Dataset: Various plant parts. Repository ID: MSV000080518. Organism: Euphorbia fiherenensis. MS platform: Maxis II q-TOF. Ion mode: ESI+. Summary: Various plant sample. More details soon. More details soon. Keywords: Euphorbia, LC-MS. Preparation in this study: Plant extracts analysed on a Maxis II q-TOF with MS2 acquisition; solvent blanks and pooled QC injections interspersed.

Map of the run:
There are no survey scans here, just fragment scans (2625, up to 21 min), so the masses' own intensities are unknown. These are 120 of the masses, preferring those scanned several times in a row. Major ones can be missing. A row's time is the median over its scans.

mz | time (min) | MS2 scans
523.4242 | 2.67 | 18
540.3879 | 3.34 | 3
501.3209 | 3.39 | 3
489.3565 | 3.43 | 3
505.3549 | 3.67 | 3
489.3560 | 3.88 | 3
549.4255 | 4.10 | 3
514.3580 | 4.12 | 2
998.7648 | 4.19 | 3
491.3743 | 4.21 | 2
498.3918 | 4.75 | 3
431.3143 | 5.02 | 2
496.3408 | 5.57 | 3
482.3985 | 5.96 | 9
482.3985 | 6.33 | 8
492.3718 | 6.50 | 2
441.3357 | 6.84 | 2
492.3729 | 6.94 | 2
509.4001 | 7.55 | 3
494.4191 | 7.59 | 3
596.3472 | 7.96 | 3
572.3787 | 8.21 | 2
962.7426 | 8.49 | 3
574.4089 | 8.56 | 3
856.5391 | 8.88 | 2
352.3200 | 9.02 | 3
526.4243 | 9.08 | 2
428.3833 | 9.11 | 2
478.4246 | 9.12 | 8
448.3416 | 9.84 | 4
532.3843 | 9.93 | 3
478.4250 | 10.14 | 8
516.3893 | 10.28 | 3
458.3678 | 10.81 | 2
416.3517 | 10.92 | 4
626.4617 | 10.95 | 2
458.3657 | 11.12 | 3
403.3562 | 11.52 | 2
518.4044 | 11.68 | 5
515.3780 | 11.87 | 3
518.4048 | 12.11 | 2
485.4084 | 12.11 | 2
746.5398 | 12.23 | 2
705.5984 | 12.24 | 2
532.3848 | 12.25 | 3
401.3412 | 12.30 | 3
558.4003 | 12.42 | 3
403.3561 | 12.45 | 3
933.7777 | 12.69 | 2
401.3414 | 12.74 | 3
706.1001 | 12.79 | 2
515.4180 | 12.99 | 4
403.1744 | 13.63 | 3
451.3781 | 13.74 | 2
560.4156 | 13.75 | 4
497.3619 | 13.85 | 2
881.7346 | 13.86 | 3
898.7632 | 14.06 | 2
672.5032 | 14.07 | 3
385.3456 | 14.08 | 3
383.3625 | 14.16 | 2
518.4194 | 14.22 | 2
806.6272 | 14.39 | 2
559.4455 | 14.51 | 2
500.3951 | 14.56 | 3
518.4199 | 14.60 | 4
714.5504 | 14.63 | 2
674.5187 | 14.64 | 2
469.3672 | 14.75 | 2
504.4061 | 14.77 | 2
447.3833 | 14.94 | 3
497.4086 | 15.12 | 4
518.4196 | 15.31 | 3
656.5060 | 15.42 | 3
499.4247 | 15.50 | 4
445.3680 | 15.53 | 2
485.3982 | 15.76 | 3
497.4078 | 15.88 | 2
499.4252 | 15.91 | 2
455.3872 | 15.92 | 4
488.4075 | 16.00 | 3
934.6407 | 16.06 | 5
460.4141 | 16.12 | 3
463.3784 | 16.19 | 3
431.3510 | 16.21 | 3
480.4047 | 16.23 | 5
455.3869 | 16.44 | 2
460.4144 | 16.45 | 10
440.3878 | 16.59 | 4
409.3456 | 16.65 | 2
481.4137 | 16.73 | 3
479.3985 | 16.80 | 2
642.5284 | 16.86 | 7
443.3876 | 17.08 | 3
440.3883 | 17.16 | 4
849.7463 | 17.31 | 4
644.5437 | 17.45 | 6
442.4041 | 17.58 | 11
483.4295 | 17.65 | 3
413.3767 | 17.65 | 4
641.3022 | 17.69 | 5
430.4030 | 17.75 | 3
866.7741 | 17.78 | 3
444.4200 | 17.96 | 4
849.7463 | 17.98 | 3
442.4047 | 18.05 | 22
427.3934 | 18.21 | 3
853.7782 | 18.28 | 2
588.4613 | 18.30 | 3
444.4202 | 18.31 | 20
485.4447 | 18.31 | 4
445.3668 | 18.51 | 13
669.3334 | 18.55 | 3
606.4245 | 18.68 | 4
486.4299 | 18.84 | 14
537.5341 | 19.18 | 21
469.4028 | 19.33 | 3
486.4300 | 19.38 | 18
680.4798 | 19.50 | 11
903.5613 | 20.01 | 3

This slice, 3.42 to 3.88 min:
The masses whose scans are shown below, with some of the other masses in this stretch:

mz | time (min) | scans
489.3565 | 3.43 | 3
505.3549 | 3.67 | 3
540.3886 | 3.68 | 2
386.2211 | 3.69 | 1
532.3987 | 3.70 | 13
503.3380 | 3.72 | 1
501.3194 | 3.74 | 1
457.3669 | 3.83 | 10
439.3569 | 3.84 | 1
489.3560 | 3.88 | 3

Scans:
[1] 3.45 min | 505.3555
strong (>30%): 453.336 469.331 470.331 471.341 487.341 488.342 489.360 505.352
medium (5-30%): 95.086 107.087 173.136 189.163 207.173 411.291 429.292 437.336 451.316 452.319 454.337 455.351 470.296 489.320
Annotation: Ion formula probably C30H49O6+.

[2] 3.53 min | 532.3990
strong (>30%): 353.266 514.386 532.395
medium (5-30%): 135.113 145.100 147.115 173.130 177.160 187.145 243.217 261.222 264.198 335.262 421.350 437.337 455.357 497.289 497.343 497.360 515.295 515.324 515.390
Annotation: Ion formula probably C32H54NO5+. (p = 0.59).
Fragment ions: m/z 145.100 C11H13+; m/z 147.115 C11H15+; m/z 261.222 C18H29O+; m/z 264.198 C16H26NO2+; m/z 353.266 C21H37O4+; m/z 421.350 C30H45O+; m/z 437.337 C30H45O2+; m/z 497.360 C32H49O4+; m/z 514.386 C32H52NO4+; m/z 532.395 C32H54NO5+ (precursor)

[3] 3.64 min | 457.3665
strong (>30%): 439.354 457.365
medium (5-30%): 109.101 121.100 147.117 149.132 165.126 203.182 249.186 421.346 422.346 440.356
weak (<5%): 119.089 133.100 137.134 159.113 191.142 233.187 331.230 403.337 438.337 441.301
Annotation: Ion C30H49O3+, likely [M+H]+ of C30H48O3; structure open. (p = 0.84).
Fragment ions: m/z 109.101 C8H13+; m/z 133.100 C10H13+; m/z 137.134 C10H17+; m/z 147.117 C11H15+; m/z 165.126 C11H17O+; m/z 191.142 C13H19O+; m/z 233.187 C16H25O+; m/z 249.186 C16H25O2+; m/z 403.337 C30H43+; m/z 421.346 C30H45O+; m/z 439.354 C30H47O2+; m/z 457.365 C30H49O3+ (precursor)

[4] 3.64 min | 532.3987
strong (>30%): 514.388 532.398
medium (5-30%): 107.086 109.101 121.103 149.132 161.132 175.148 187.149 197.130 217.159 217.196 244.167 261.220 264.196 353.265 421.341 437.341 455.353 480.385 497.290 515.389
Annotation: The ion is C32H54NO5+. (p = 0.97).
Fragment ions: m/z 107.086 C8H11+; m/z 109.101 C8H13+; m/z 175.148 C13H19+; m/z 187.149 C14H19+; m/z 197.130 C15H17+; m/z 217.159 C15H21O+; m/z 217.196 C16H25+; m/z 244.167 C16H22NO+; m/z 261.220 C18H29O+; m/z 264.196 C16H26NO2+; m/z 353.265 C21H37O4+; m/z 421.341 C30H45O+; m/z 437.341 C30H45O2+; m/z 455.353 C30H47O3+; m/z 514.388 C32H52NO4+; m/z 532.398 C32H54NO5+ (precursor)

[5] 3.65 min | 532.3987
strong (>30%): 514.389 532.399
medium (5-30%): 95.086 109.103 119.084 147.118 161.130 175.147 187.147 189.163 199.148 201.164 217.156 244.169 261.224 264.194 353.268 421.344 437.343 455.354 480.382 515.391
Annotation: The ion is C32H54NO5+. (p = 0.97).
Fragment ions: m/z 95.086 C7H11+; m/z 109.103 C8H13+; m/z 119.084 C9H11+; m/z 147.118 C11H15+; m/z 175.147 C13H19+; m/z 187.147 C14H19+; m/z 199.148 C15H19+; m/z 201.164 C15H21+; m/z 217.156 C15H21O+; m/z 244.169 C16H22NO+; m/z 264.194 C16H26NO2+; m/z 353.268 C21H37O4+; m/z 421.344 C30H45O+; m/z 437.343 C30H45O2+; m/z 455.354 C30H47O3+; m/z 514.389 C32H52NO4+; m/z 532.399 C32H54NO5+ (precursor)

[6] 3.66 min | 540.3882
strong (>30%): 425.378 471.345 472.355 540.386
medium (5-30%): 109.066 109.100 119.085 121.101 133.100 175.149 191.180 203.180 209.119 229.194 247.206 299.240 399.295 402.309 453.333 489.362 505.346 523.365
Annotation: The ion is C30H54NO7+. A better scan would help confirm this. (p = 0.93).
Fragment ions: m/z 109.066 C7H9O+; m/z 109.100 C8H13+; m/z 119.085 C9H11+; m/z 133.100 C10H13+; m/z 175.149 C13H19+; m/z 229.194 C17H25+; m/z 247.206 C17H27O+; m/z 505.346 C30H49O6+; m/z 523.365 C30H51O7+; m/z 540.386 C30H54NO7+ (precursor)

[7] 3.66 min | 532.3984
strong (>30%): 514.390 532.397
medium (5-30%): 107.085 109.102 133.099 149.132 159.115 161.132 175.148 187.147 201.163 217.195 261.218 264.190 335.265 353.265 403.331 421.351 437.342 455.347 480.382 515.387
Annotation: The ion is C32H54NO5+. (p = 0.97).
Fragment ions: m/z 107.085 C8H11+; m/z 109.102 C8H13+; m/z 133.099 C10H13+; m/z 159.115 C12H15+; m/z 175.148 C13H19+; m/z 187.147 C14H19+; m/z 201.163 C15H21+; m/z 217.195 C16H25+; m/z 261.218 C18H29O+; m/z 353.265 C21H37O4+; m/z 403.331 C30H43+; m/z 437.342 C30H45O2+; m/z 455.347 C30H47O3+; m/z 514.390 C32H52NO4+; m/z 532.397 C32H54NO5+ (precursor)

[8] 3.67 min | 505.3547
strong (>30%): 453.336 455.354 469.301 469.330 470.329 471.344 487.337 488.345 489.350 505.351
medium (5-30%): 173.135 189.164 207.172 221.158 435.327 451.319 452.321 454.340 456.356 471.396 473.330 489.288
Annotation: Ion formula probably C30H49O6+.

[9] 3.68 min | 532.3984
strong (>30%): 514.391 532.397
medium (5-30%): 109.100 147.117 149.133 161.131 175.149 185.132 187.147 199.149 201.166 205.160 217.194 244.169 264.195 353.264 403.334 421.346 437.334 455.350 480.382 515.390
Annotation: Ion C32H54NO5+, likely [M+H]+ of C32H53NO5; structure open. (p = 0.89).
Fragment ions: m/z 109.100 C8H13+; m/z 147.117 C11H15+; m/z 175.149 C13H19+; m/z 185.132 C14H17+; m/z 187.147 C14H19+; m/z 199.149 C15H19+; m/z 205.160 C14H21O+; m/z 217.194 C16H25+; m/z 244.169 C16H22NO+; m/z 264.195 C16H26NO2+; m/z 403.334 C30H43+; m/z 421.346 C30H45O+; m/z 455.350 C30H47O3+; m/z 514.391 C32H52NO4+; m/z 532.397 C32H54NO5+ (precursor)

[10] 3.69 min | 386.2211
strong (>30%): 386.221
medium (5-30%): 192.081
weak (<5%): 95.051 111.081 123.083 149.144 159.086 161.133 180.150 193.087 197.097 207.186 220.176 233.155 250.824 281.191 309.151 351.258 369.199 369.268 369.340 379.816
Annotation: Ion formula probably C25H28N3O+. (p = 0.57).
Fragment ions: m/z 180.150 C10H18N3+; m/z 192.081 C14H10N+; m/z 197.097 C14H13O+; m/z 369.199 C25H25N2O+; m/z 386.221 C25H28N3O+ (precursor)
Possible structures for C25H27N3O [M+H]+ (probability): CCCCC1=NC2(CCCC2)C(=O)N1Cc1ccc(-c2ccccc2C#N)cc1, p=0.45; not listed, p=0.55

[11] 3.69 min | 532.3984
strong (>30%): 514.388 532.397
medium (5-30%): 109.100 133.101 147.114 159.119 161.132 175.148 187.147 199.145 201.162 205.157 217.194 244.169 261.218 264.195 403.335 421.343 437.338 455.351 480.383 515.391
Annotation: Ion C32H54NO5+, likely [M+H]+ of C32H53NO5; structure open. (p = 0.90).
Fragment ions: m/z 109.100 C8H13+; m/z 133.101 C10H13+; m/z 175.148 C13H19+; m/z 187.147 C14H19+; m/z 201.162 C15H21+; m/z 205.157 C14H21O+; m/z 217.194 C16H25+; m/z 244.169 C16H22NO+; m/z 264.195 C16H26NO2+; m/z 403.335 C30H43+; m/z 421.343 C30H45O+; m/z 437.338 C30H45O2+; m/z 455.351 C30H47O3+; m/z 514.388 C32H52NO4+; m/z 532.397 C32H54NO5+ (precursor)

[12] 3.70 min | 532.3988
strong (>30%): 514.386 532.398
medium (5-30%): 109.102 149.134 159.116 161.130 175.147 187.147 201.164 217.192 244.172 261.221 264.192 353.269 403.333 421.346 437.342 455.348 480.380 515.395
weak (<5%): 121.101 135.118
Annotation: The ion is C32H54NO5+. (p = 0.97).
Fragment ions: m/z 109.102 C8H13+; m/z 159.116 C12H15+; m/z 175.147 C13H19+; m/z 187.147 C14H19+; m/z 201.164 C15H21+; m/z 217.192 C16H25+; m/z 244.172 C16H22NO+; m/z 261.221 C18H29O+; m/z 353.269 C21H37O4+; m/z 403.333 C30H43+; m/z 421.346 C30H45O+; m/z 437.342 C30H45O2+; m/z 455.348 C30H47O3+; m/z 514.386 C32H52NO4+; m/z 532.398 C32H54NO5+ (precursor)

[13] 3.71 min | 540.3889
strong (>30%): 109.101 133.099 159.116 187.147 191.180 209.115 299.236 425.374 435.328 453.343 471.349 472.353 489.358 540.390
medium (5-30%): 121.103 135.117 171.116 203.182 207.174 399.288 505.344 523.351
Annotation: The ion is C30H54NO7+. A better scan would help confirm this. (p = 0.93).
Fragment ions: m/z 109.101 C8H13+; m/z 133.099 C10H13+; m/z 159.116 C12H15+; m/z 171.116 C13H15+; m/z 187.147 C14H19+; m/z 207.174 C14H23O+; m/z 209.115 C12H17O3+; m/z 435.328 C23H47O7+; m/z 540.390 C30H54NO7+ (precursor)

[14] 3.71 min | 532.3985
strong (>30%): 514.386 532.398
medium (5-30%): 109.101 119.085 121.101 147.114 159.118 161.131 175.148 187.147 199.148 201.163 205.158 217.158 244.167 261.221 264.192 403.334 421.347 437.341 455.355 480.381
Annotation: The ion is C32H54NO5+. (p = 0.97).
Fragment ions: m/z 109.101 C8H13+; m/z 119.085 C9H11+; m/z 175.148 C13H19+; m/z 187.147 C14H19+; m/z 199.148 C15H19+; m/z 201.163 C15H21+; m/z 205.158 C14H21O+; m/z 217.158 C15H21O+; m/z 261.221 C18H29O+; m/z 403.334 C30H43+; m/z 421.347 C30H45O+; m/z 437.341 C30H45O2+; m/z 455.355 C30H47O3+; m/z 514.386 C32H52NO4+; m/z 532.398 C32H54NO5+ (precursor)

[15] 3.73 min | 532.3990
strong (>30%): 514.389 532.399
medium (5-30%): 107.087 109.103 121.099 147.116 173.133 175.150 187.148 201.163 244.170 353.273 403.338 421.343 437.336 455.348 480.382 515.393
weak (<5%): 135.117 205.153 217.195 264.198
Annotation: The ion is C32H54NO5+. (p = 0.97).
Fragment ions: m/z 107.087 C8H11+; m/z 109.103 C8H13+; m/z 147.116 C11H15+; m/z 173.133 C13H17+; m/z 187.148 C14H19+; m/z 201.163 C15H21+; m/z 217.195 C16H25+; m/z 244.170 C16H22NO+; m/z 264.198 C16H26NO2+; m/z 421.343 C30H45O+; m/z 437.336 C30H45O2+; m/z 455.348 C30H47O3+; m/z 514.389 C32H52NO4+; m/z 532.399 C32H54NO5+ (precursor)

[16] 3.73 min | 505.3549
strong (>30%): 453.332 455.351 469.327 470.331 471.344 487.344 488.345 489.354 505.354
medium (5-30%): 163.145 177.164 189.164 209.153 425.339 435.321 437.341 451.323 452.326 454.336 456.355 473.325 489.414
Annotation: The ion is C30H49O6+. A better scan would help confirm this.

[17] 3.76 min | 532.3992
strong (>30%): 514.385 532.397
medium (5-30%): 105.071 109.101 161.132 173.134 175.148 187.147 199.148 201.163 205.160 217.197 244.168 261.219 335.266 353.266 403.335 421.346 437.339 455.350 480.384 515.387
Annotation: Ion C32H54NO5+, likely [M+H]+ of C32H53NO5; structure open. (p = 0.89).
Fragment ions: m/z 105.071 C8H9+; m/z 109.101 C8H13+; m/z 173.134 C13H17+; m/z 175.148 C13H19+; m/z 187.147 C14H19+; m/z 199.148 C15H19+; m/z 201.163 C15H21+; m/z 205.160 C14H21O+; m/z 217.197 C16H25+; m/z 244.168 C16H22NO+; m/z 261.219 C18H29O+; m/z 353.266 C21H37O4+; m/z 403.335 C30H43+; m/z 421.346 C30H45O+; m/z 437.339 C30H45O2+; m/z 455.350 C30H47O3+; m/z 514.385 C32H52NO4+; m/z 532.397 C32H54NO5+ (precursor)

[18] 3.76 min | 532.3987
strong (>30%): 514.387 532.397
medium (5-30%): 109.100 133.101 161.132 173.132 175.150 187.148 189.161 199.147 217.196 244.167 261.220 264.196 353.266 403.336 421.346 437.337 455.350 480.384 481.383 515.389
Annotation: The ion is C32H54NO5+. (p = 0.97).
Fragment ions: m/z 109.100 C8H13+; m/z 133.101 C10H13+; m/z 173.132 C13H17+; m/z 175.150 C13H19+; m/z 187.148 C14H19+; m/z 199.147 C15H19+; m/z 217.196 C16H25+; m/z 261.220 C18H29O+; m/z 264.196 C16H26NO2+; m/z 353.266 C21H37O4+; m/z 403.336 C30H43+; m/z 421.346 C30H45O+; m/z 437.337 C30H45O2+; m/z 455.350 C30H47O3+; m/z 514.387 C32H52NO4+; m/z 532.397 C32H54NO5+ (precursor)

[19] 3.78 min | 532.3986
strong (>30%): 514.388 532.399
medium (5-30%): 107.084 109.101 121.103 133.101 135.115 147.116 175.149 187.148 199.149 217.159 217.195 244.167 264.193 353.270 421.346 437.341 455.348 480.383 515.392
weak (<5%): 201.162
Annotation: The ion is C32H54NO5+. (p = 0.97).
Fragment ions: m/z 107.084 C8H11+; m/z 109.101 C8H13+; m/z 133.101 C10H13+; m/z 147.116 C11H15+; m/z 175.149 C13H19+; m/z 187.148 C14H19+; m/z 199.149 C15H19+; m/z 201.162 C15H21+; m/z 217.159 C15H21O+; m/z 217.195 C16H25+; m/z 244.167 C16H22NO+; m/z 264.193 C16H26NO2+; m/z 353.270 C21H37O4+; m/z 421.346 C30H45O+; m/z 437.341 C30H45O2+; m/z 455.348 C30H47O3+; m/z 514.388 C32H52NO4+; m/z 532.399 C32H54NO5+ (precursor)

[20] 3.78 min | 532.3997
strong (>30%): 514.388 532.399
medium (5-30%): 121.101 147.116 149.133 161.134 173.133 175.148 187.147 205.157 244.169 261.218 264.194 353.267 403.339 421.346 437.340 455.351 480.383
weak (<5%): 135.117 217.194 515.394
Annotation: The ion is C32H54NO5+. (p = 0.97).
Fragment ions: m/z 147.116 C11H15+; m/z 173.133 C13H17+; m/z 175.148 C13H19+; m/z 187.147 C14H19+; m/z 205.157 C14H21O+; m/z 217.194 C16H25+; m/z 244.169 C16H22NO+; m/z 261.218 C18H29O+; m/z 264.194 C16H26NO2+; m/z 353.267 C21H37O4+; m/z 421.346 C30H45O+; m/z 437.340 C30H45O2+; m/z 455.351 C30H47O3+; m/z 514.388 C32H52NO4+; m/z 532.399 C32H54NO5+ (precursor)

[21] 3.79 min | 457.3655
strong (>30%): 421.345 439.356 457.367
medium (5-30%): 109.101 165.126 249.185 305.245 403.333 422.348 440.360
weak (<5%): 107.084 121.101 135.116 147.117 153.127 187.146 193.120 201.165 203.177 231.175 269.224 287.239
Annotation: Ion C30H49O3+, likely [M+H]+ of C30H48O3; structure open. (p = 0.87).
Fragment ions: m/z 107.084 C8H11+; m/z 109.101 C8H13+; m/z 147.117 C11H15+; m/z 153.127 C10H17O+; m/z 165.126 C11H17O+; m/z 187.146 C14H19+; m/z 201.165 C15H21+; m/z 231.175 C16H23O+; m/z 249.185 C16H25O2+; m/z 269.224 C20H29+; m/z 287.239 C20H31O+; m/z 305.245 C20H33O2+; m/z 403.333 C30H43+; m/z 421.345 C30H45O+; m/z 439.356 C30H47O2+; m/z 457.367 C30H49O3+ (precursor)

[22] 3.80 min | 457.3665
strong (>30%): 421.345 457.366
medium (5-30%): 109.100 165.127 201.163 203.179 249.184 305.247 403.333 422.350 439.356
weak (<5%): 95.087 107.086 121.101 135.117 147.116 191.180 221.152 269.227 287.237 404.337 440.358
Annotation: The ion is C30H49O3+. (p = 1.00).
Fragment ions: m/z 95.087 C7H11+; m/z 107.086 C8H11+; m/z 109.100 C8H13+; m/z 147.116 C11H15+; m/z 165.127 C11H17O+; m/z 201.163 C15H21+; m/z 221.152 C14H21O2+; m/z 249.184 C16H25O2+; m/z 269.227 C20H29+; m/z 287.237 C20H31O+; m/z 305.247 C20H33O2+; m/z 403.333 C30H43+; m/z 421.345 C30H45O+; m/z 439.356 C30H47O2+; m/z 457.366 C30H49O3+ (precursor)

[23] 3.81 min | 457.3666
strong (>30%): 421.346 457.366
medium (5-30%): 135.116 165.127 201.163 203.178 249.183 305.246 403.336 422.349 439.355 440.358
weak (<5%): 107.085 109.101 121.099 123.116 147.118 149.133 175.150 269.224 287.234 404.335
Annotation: Ion C30H49O3+, likely [M+H]+ of C30H48O3; structure open. (p = 0.87).
Fragment ions: m/z 107.085 C8H11+; m/z 109.101 C8H13+; m/z 147.118 C11H15+; m/z 165.127 C11H17O+; m/z 175.150 C13H19+; m/z 201.163 C15H21+; m/z 249.183 C16H25O2+; m/z 269.224 C20H29+; m/z 287.234 C20H31O+; m/z 305.246 C20H33O2+; m/z 403.336 C30H43+; m/z 421.346 C30H45O+; m/z 439.355 C30H47O2+; m/z 457.366 C30H49O3+ (precursor)

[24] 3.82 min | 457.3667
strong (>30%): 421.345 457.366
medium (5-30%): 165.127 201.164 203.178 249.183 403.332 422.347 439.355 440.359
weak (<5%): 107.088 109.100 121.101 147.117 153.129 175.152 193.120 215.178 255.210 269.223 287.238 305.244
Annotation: Ion C30H49O3+, likely [M+H]+ of C30H48O3; structure open. (p = 0.87).
Fragment ions: m/z 109.100 C8H13+; m/z 147.117 C11H15+; m/z 153.129 C10H17O+; m/z 165.127 C11H17O+; m/z 193.120 C12H17O2+; m/z 201.164 C15H21+; m/z 215.178 C16H23+; m/z 249.183 C16H25O2+; m/z 255.210 C19H27+; m/z 287.238 C20H31O+; m/z 305.244 C20H33O2+; m/z 403.332 C30H43+; m/z 421.345 C30H45O+; m/z 439.355 C30H47O2+; m/z 457.366 C30H49O3+ (precursor)

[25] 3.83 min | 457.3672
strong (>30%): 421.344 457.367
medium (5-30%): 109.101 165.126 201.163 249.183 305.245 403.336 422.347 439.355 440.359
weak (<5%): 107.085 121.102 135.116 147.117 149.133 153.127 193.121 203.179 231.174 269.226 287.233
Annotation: Ion C30H49O3+, likely [M+H]+ of C30H48O3; structure open. (p = 0.87).
Fragment ions: m/z 107.085 C8H11+; m/z 109.101 C8H13+; m/z 147.117 C11H15+; m/z 153.127 C10H17O+; m/z 165.126 C11H17O+; m/z 193.121 C12H17O2+; m/z 201.163 C15H21+; m/z 231.174 C16H23O+; m/z 249.183 C16H25O2+; m/z 269.226 C20H29+; m/z 287.233 C20H31O+; m/z 305.245 C20H33O2+; m/z 403.336 C30H43+; m/z 421.344 C30H45O+; m/z 439.355 C30H47O2+; m/z 457.367 C30H49O3+ (precursor)

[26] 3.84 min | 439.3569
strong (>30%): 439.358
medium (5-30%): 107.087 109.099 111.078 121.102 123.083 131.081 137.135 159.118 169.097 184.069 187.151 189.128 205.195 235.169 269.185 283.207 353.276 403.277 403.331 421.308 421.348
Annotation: Ion formula probably C30H47O2+. (p = 0.87).
Fragment ions: m/z 107.087 C8H11+; m/z 109.099 C8H13+; m/z 159.118 C12H15+; m/z 189.128 C13H17O+; m/z 205.195 C15H25+; m/z 235.169 C15H23O2+; m/z 283.207 C20H27O+; m/z 403.331 C30H43+; m/z 421.348 C30H45O+; m/z 439.358 C30H47O2+ (precursor)

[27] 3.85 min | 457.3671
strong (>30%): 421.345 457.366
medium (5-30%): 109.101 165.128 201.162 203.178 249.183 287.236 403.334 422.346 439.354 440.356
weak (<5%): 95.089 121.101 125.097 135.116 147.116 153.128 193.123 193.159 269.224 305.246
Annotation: Ion C30H49O3+, likely [M+H]+ of C30H48O3; structure open. (p = 0.87).
Fragment ions: m/z 109.101 C8H13+; m/z 125.097 C8H13O+; m/z 147.116 C11H15+; m/z 153.128 C10H17O+; m/z 165.128 C11H17O+; m/z 193.123 C12H17O2+; m/z 193.159 C13H21O+; m/z 201.162 C15H21+; m/z 249.183 C16H25O2+; m/z 269.224 C20H29+; m/z 287.236 C20H31O+; m/z 305.246 C20H33O2+; m/z 403.334 C30H43+; m/z 421.345 C30H45O+; m/z 439.354 C30H47O2+; m/z 457.366 C30H49O3+ (precursor)

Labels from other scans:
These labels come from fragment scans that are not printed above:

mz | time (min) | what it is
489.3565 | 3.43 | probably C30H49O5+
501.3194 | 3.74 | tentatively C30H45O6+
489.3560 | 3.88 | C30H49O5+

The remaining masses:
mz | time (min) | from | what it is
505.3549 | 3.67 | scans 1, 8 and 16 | tentatively C30H49O6+
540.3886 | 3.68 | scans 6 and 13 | probably C30H54NO7+
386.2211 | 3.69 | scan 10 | tentatively C25H28N3O+
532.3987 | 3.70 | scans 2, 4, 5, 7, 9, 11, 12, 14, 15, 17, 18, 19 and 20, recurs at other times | probably C32H53NO5 [M+H]+ (perhaps background, or a peak's tail)
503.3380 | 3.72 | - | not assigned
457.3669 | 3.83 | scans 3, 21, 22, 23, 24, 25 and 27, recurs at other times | probably C30H48O3 [M+H]+ (perhaps background, or a peak's tail)
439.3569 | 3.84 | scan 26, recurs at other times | tentatively C30H47O2+ (perhaps background, or a peak's tail)